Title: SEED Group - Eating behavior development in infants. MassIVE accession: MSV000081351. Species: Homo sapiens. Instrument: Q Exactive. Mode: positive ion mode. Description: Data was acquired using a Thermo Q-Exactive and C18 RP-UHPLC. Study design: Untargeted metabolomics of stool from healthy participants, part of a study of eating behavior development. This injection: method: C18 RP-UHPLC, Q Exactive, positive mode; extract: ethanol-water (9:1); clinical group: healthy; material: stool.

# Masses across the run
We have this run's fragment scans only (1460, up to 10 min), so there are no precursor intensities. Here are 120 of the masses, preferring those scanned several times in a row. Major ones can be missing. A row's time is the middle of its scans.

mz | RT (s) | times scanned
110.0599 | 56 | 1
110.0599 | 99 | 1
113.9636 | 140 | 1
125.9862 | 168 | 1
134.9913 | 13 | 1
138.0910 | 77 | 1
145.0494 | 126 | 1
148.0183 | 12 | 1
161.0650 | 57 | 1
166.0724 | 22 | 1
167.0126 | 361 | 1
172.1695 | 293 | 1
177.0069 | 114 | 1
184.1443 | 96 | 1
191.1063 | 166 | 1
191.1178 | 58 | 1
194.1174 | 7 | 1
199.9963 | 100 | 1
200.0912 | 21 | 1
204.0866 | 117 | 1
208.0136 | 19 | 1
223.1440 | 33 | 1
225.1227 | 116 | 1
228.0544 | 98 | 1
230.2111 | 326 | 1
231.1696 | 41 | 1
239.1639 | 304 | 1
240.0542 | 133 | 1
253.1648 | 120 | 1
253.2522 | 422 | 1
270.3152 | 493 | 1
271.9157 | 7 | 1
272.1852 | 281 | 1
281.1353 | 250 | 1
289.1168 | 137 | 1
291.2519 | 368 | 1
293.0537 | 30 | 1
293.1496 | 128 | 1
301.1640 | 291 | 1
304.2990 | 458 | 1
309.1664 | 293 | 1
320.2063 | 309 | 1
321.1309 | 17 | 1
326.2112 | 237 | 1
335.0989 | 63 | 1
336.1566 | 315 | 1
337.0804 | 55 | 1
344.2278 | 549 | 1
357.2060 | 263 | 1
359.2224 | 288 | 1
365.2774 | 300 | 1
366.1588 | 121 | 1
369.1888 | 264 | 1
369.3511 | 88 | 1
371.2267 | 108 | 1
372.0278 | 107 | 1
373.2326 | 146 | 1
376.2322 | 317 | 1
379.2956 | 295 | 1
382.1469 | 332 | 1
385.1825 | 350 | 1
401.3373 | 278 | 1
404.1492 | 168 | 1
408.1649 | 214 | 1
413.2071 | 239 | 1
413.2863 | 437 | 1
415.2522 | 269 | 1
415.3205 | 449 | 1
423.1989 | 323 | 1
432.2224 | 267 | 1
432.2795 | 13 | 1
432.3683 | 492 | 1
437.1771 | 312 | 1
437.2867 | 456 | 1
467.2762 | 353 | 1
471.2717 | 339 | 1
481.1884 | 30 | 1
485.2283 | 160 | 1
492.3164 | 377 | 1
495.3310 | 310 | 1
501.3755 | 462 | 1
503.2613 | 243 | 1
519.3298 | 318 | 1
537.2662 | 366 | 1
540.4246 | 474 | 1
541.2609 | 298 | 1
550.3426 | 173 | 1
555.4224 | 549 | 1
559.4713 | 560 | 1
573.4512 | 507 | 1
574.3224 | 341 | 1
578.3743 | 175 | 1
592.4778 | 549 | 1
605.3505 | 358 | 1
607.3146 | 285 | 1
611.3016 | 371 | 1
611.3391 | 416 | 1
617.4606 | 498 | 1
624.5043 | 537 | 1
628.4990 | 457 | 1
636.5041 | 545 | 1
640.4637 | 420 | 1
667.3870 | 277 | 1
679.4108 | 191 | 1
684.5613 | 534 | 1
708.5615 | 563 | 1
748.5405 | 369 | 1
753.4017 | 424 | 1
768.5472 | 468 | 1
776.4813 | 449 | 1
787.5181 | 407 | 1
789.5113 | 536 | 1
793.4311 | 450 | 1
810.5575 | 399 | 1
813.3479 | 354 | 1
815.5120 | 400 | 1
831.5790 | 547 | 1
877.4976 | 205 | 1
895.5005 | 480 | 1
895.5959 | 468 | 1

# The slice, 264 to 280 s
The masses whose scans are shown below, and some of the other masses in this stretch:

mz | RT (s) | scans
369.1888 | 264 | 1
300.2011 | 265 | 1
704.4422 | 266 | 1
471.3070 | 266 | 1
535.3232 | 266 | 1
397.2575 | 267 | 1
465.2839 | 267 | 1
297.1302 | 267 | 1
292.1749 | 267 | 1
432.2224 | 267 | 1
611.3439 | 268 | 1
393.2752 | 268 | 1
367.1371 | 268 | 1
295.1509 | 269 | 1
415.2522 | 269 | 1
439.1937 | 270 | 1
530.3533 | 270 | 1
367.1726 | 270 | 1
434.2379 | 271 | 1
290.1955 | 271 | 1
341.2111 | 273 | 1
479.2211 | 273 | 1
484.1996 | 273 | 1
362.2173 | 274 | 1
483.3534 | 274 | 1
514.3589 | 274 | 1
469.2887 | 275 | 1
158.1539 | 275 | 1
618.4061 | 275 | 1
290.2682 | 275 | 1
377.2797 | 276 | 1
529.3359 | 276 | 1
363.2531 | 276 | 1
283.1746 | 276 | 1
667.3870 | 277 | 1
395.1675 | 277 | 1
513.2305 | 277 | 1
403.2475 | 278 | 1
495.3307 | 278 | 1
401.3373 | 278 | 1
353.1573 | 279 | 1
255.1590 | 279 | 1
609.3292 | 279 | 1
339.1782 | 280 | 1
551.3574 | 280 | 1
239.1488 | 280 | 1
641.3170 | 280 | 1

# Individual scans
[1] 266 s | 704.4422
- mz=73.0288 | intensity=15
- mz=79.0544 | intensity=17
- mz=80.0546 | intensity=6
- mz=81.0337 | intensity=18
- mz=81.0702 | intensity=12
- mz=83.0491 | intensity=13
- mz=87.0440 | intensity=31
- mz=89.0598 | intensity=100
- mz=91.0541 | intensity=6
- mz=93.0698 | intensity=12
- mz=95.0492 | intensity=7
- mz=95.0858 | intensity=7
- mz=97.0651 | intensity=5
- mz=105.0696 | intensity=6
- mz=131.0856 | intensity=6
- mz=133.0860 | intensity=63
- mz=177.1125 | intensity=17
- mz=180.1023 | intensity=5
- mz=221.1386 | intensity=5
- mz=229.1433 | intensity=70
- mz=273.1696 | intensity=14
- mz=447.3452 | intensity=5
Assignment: Assigned product ions: 229.1433 C12H21O4+, 89.0598 C4H9O2+. Ion C32H66NO15+, likely [M+NH4]+ of C32H62O15; structure open. Estimated probability 0.91.
Ranked candidates for C32H62O15 [M+NH4]+: 0.11 O=C(O)CCCCCCCCC(=O)OCCOCCOCCOCCOCCOCCOCCOCCOCCOCCOCCO (in silico) | 0.03 O=C(CCCCCCCCC(=O)OCCOCCOCCOCCOCCOCCO)OCCOCCOCCOCCOCCO (in silico) | 0.86 none of these

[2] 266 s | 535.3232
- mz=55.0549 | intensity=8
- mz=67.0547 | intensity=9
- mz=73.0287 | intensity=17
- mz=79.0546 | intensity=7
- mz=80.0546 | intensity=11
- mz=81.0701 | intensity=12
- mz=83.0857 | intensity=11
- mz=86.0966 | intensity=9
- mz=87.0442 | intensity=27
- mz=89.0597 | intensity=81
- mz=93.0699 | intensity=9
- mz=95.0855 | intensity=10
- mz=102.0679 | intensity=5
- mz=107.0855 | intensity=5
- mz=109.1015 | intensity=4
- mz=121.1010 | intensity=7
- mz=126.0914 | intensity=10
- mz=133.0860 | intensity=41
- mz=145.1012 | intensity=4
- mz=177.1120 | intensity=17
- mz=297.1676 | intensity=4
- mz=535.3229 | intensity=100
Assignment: Low-mass fragments fit 89.0597 C4H9O2+, 87.0442 C4H7O2+, 83.0857 C6H11+, 81.0701 C6H9+, 73.0287 C3H5O2+. Ranked ion formulas (unconfirmed): C25H47N2O10+, score 0.18. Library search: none.

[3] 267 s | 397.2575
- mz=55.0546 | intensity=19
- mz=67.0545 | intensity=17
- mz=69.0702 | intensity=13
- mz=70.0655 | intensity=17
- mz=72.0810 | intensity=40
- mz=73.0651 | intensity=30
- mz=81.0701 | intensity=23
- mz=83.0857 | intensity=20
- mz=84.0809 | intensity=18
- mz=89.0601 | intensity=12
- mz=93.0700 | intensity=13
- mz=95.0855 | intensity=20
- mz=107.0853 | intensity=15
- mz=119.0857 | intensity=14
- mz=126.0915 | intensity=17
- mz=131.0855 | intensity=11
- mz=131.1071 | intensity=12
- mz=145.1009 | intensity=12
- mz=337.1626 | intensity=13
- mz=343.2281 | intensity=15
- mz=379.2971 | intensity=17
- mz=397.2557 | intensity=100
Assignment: Low-mass fragments fit 95.0855 C7H11+, 83.0857 C6H11+, 81.0701 C6H9+, 73.0651 C4H9O+, 72.0810 C4H10N+. No confident formula. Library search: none.

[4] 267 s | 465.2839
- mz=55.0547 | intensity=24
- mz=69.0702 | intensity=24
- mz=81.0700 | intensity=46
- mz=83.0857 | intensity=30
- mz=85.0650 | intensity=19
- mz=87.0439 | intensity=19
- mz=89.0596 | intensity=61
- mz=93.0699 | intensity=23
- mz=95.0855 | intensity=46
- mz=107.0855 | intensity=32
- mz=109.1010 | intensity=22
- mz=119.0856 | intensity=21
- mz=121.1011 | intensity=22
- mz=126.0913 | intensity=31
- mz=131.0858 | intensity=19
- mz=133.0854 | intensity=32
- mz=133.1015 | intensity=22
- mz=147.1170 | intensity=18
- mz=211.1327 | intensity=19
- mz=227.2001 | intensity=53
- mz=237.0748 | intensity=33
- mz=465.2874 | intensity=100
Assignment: Low-mass fragments fit 126.0913 C7H12NO+, 107.0855 C8H11+, 95.0855 C7H11+, 89.0596 C4H9O2+, 81.0700 C6H9+. No confident formula. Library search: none.

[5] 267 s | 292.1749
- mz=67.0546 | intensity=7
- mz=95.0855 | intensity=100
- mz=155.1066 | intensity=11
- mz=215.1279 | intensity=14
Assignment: The ion is C13H26NO6+. Estimated probability 1.00. Class: Carboxylic acids and derivatives.

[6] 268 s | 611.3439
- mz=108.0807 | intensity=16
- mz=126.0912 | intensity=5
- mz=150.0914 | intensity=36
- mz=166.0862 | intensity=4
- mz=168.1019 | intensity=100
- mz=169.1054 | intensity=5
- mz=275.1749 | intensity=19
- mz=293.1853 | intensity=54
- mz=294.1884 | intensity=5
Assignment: Tentative composition C33H47N4O7+. Estimated probability 0.85. Class: Tetrapyrroles and derivatives.

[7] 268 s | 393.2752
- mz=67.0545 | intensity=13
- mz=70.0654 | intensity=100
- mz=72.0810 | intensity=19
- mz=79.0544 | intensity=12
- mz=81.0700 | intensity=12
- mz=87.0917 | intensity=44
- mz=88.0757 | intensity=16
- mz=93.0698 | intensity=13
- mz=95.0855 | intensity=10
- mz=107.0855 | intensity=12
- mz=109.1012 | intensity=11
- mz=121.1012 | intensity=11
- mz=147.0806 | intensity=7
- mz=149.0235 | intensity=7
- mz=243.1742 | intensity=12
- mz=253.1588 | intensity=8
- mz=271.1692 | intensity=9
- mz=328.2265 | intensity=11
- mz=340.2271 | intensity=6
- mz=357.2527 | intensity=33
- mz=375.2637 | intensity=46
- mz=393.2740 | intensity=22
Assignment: Ion C22H37N2O4+, likely [M+H]+ of C22H36N2O4; structure open. Estimated probability 0.83.

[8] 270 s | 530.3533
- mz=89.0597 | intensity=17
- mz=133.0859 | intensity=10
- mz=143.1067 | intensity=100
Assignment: [M+NH4]+ of C24H48O11; best candidate, uncertain: CCCCCC(=O)OCCOCCOCCOCCOCCOCCOCCOCCOCCO. Estimated probability 0.68.
Ranked candidates for C24H48O11 [M+NH4]+: 0.68 CCCCCC(=O)OCCOCCOCCOCCOCCOCCOCCOCCOCCO | 0.32 none of these

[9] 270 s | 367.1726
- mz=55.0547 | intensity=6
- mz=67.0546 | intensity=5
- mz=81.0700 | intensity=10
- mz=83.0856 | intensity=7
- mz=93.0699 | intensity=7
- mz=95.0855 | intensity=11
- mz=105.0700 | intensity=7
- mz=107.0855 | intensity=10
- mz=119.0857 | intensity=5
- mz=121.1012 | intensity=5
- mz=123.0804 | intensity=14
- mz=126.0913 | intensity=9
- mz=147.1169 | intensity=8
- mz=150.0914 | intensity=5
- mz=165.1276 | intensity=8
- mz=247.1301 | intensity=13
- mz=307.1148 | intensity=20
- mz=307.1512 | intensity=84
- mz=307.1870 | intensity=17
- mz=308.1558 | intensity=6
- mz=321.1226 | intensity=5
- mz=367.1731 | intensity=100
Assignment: Ion C17H28NaO7+, likely [M+Na]+ of C17H28O7; structure open. Estimated probability 0.96.

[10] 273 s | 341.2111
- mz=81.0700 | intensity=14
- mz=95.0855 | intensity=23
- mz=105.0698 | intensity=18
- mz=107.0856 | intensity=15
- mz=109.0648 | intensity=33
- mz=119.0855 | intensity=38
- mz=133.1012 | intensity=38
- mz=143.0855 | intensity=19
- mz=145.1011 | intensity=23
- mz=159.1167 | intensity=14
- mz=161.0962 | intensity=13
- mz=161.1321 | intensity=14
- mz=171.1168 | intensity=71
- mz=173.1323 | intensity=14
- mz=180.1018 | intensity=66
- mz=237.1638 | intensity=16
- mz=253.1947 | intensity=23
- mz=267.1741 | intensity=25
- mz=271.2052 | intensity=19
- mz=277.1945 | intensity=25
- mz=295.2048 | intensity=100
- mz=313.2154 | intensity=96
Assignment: The ion is C22H29O3+. Estimated probability 0.99. Class: Steroids and steroid derivatives.

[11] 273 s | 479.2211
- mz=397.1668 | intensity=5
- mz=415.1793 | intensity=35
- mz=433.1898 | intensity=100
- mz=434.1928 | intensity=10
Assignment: Ranked ion formulas (unconfirmed): C24H35N2O6S+, score 0.20. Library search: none.

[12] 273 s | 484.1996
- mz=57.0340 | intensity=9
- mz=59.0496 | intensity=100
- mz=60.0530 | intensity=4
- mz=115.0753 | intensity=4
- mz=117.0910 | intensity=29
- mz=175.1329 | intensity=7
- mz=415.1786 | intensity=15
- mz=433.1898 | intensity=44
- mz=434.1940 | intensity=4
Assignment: Low-mass fragments fit 117.0910 C6H13O2+, 59.0496 C3H7O+, 57.0340 C3H5O+. Ranked ion formulas (unconfirmed): C23H34NO8S+, score 0.51. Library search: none.

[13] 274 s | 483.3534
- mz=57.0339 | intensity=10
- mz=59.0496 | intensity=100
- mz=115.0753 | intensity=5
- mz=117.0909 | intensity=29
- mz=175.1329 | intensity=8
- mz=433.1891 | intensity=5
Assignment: Assigned product ions: 175.1329 C9H19O3+, 117.0909 C6H13O2+, 59.0496 C3H7O+, 57.0339 C3H5O+. PPG (8), C24H50O9, [M+H]+, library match (level 2). SMILES CC(O)COC(C)COC(C)COC(C)COC(C)COC(C)COC(C)COC(C)CO. Class: Organic oxygen compounds > Organooxygen compounds.

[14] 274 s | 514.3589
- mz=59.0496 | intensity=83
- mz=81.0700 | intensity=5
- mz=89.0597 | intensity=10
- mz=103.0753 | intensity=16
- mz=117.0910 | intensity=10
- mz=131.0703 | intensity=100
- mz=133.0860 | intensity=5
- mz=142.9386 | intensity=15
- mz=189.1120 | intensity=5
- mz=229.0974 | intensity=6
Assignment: Ion C24H52NO10+, likely [M+NH4]+ of C24H48O10; structure open. Estimated probability 0.94.
Ranked candidates for C24H48O10 [M+NH4]+: 0.16 CC(O)COC(C)COC(C)COC(C)COC(C)COC(C)COC(C)COC(C)C(=O)O (in silico) | 0.08 CC(O)COC(C)COC(C)COC(C)C(=O)OC(C)COC(C)COC(C)COC(C)CO | 0.04 CC(O)COC(C)COC(C)COC(C)COC(C)COC(C)COC(C)COCCC(=O)O | 0.72 none of these

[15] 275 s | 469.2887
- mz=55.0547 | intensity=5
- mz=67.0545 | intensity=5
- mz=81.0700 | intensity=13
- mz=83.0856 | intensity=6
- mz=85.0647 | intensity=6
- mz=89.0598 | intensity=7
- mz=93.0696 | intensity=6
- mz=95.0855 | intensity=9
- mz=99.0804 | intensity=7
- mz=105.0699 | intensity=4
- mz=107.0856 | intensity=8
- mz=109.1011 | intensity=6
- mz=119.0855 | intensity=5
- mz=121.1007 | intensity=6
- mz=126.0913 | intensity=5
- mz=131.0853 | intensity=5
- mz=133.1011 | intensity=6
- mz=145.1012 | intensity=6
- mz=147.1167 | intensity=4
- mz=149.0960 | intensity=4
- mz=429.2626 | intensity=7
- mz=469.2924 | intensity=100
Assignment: Low-mass fragments fit 107.0856 C8H11+, 99.0804 C6H11O+, 95.0855 C7H11+, 89.0598 C4H9O2+, 81.0700 C6H9+. No confident formula. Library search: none.

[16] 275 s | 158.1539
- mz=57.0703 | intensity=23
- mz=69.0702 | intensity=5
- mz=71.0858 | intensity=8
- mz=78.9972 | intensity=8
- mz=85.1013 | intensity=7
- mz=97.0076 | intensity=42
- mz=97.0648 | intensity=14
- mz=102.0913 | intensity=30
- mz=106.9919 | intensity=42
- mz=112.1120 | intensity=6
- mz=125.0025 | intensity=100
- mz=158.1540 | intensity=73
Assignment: Mass differences fit C4H8 to 102.0913. Ion C9H20NO+, likely [M+H]+ of C9H19NO; structure open. Much of the strong signal is not assigned to this ion.

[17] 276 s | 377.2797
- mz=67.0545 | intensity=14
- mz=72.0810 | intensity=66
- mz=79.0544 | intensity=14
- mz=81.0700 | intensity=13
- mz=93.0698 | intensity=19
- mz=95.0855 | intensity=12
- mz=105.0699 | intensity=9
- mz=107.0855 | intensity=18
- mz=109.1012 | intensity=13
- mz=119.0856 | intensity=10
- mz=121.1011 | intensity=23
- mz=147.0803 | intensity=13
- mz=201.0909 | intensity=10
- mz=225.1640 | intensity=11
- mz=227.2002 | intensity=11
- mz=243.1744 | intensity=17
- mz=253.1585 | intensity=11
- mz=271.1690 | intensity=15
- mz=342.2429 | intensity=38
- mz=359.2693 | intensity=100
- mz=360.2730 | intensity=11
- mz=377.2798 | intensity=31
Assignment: The ion is C22H37N2O3+. Estimated probability 0.99.

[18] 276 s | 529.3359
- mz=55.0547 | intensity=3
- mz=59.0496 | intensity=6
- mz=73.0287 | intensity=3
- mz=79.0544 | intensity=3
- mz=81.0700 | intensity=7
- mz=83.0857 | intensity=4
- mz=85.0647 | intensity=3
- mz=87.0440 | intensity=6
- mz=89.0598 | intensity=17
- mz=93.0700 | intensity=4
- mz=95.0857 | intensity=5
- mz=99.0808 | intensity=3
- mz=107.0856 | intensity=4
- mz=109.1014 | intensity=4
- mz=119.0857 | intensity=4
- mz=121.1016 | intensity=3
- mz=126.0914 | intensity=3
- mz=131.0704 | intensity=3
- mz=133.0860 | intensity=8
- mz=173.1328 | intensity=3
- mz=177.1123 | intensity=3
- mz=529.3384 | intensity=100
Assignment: Low-mass fragments fit 95.0857 C7H11+, 89.0598 C4H9O2+, 87.0440 C4H7O2+, 81.0700 C6H9+, 59.0496 C3H7O+. No confident formula. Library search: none.

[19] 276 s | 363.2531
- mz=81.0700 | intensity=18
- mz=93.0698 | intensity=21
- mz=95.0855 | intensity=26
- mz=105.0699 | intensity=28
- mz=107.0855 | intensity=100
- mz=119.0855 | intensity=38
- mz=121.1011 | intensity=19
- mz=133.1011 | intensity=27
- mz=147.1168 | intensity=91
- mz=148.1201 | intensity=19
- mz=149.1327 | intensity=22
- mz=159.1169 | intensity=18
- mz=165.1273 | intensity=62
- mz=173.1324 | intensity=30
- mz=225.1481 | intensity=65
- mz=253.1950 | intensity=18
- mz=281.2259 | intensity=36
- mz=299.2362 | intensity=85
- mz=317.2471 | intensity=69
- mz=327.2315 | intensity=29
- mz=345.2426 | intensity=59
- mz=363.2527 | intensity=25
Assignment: Ion C22H35O4+, likely [M+H]+ of C22H34O4; structure open. Estimated probability 0.80.

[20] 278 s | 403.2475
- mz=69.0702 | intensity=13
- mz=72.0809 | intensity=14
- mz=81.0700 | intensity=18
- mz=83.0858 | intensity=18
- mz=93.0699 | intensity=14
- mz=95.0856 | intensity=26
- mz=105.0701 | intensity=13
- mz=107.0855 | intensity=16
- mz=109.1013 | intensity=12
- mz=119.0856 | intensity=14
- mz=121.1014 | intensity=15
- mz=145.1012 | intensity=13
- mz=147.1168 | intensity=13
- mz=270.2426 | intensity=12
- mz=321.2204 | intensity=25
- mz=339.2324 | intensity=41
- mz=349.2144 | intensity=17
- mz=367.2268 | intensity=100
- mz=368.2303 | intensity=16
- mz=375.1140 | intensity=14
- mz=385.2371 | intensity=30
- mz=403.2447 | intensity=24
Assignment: Peaks explained: 385.2371 C24H33O4+, 367.2268 C24H31O3+, 339.2324 C23H31O2+. The ion is C24H35O5+. Estimated probability 1.00. Class: Steroids and steroid derivatives.

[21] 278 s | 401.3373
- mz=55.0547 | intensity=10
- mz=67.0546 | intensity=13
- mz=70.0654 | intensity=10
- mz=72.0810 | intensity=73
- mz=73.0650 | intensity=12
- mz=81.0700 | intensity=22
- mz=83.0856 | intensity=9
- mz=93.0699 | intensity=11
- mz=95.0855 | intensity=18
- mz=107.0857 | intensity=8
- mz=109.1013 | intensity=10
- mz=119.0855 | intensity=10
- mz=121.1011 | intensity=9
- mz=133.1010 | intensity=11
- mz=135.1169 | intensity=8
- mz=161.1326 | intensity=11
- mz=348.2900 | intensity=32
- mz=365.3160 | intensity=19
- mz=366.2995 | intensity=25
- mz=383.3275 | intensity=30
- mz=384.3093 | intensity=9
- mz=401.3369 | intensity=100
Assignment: Assigned ions: 383.3275 C22H43N2O3+, 366.2995 C22H40NO3+, 365.3160 C22H41N2O2+, 348.2900 C22H38NO2+, 81.0700 C6H9+, 72.0810 C4H10N+. Ion C22H45N2O4+, likely [M+H]+ of C22H44N2O4; structure open. Estimated probability 0.94.

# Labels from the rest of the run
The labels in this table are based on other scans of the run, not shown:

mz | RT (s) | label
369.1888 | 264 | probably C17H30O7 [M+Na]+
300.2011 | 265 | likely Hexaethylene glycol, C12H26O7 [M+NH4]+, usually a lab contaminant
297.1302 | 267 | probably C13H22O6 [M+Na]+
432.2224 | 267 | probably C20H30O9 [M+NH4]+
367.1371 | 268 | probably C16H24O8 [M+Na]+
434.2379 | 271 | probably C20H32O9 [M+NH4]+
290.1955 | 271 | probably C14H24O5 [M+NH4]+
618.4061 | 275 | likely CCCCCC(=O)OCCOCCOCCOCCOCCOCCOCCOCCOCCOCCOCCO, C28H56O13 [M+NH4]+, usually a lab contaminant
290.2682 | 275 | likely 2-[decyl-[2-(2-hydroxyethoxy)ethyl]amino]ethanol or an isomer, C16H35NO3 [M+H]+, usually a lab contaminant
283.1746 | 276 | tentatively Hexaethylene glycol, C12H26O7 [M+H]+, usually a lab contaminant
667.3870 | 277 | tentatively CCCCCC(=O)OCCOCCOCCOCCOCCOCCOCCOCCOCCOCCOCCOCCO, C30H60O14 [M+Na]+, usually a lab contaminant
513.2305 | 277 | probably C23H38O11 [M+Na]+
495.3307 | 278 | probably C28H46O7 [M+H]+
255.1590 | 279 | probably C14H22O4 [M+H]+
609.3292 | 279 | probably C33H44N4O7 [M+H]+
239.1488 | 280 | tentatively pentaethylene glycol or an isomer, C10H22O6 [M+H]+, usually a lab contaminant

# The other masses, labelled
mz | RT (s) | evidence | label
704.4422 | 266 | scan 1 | probably C32H62O15 [M+NH4]+
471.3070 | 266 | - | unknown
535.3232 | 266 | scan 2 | unknown
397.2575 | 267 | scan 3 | unknown
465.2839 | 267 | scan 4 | unknown
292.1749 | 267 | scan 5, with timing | probably [M+NH4]+ of the molecule that gives 297.1302 (C13H22O6)
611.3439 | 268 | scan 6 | tentatively C33H47N4O7+
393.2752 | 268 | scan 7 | probably C22H36N2O4 [M+H]+
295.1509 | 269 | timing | probably [M+Na]+ of the molecule that gives 290.1955 (C14H24O5)
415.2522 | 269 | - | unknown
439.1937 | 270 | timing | probably [M+Na]+ of the molecule that gives 434.2379 (C20H32O9)
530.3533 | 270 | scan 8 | tentatively CCCCCC(=O)OCCOCCOCCOCCOCCOCCOCCOCCOCCO, C24H48O11 [M+NH4]+, usually a lab contaminant
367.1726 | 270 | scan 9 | probably C17H28O7 [M+Na]+
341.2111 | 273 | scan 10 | C22H29O3+
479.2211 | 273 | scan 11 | unknown
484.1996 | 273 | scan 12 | unknown
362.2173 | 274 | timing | probably [M+NH4]+ of the molecule that gives 367.1726 (C17H28O7)
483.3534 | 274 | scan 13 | putatively PPG (8), C24H50O9 [M+H]+, usually a lab contaminant
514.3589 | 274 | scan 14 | probably C24H48O10 [M+NH4]+
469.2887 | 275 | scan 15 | unknown
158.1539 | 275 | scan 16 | probably C9H19NO [M+H]+ (the spectrum may be mixed)
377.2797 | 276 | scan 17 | C22H37N2O3+
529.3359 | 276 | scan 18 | unknown
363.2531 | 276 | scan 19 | probably C22H34O4 [M+H]+
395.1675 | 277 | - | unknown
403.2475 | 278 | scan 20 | C24H35O5+
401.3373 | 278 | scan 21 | probably C22H44N2O4 [M+H]+
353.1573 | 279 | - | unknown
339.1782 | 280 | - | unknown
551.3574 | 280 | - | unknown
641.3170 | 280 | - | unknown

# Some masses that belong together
- At 267 s, 2 masses probably come from one molecule, C13H22O6: 297.1302 [M+Na]+ and 292.1749 [M+NH4]+.
- At 270 s, 2 masses probably come from one molecule, C17H28O7: 367.1726 [M+Na]+ and 362.2173 [M+NH4]+.
- At 271 s, 2 masses probably come from one molecule, C20H32O9: 434.2379 [M+NH4]+ and 439.1937 [M+Na]+.
- At 271 s, 2 masses probably come from one molecule, C14H24O5: 290.1955 [M+NH4]+ and 295.1509 [M+Na]+.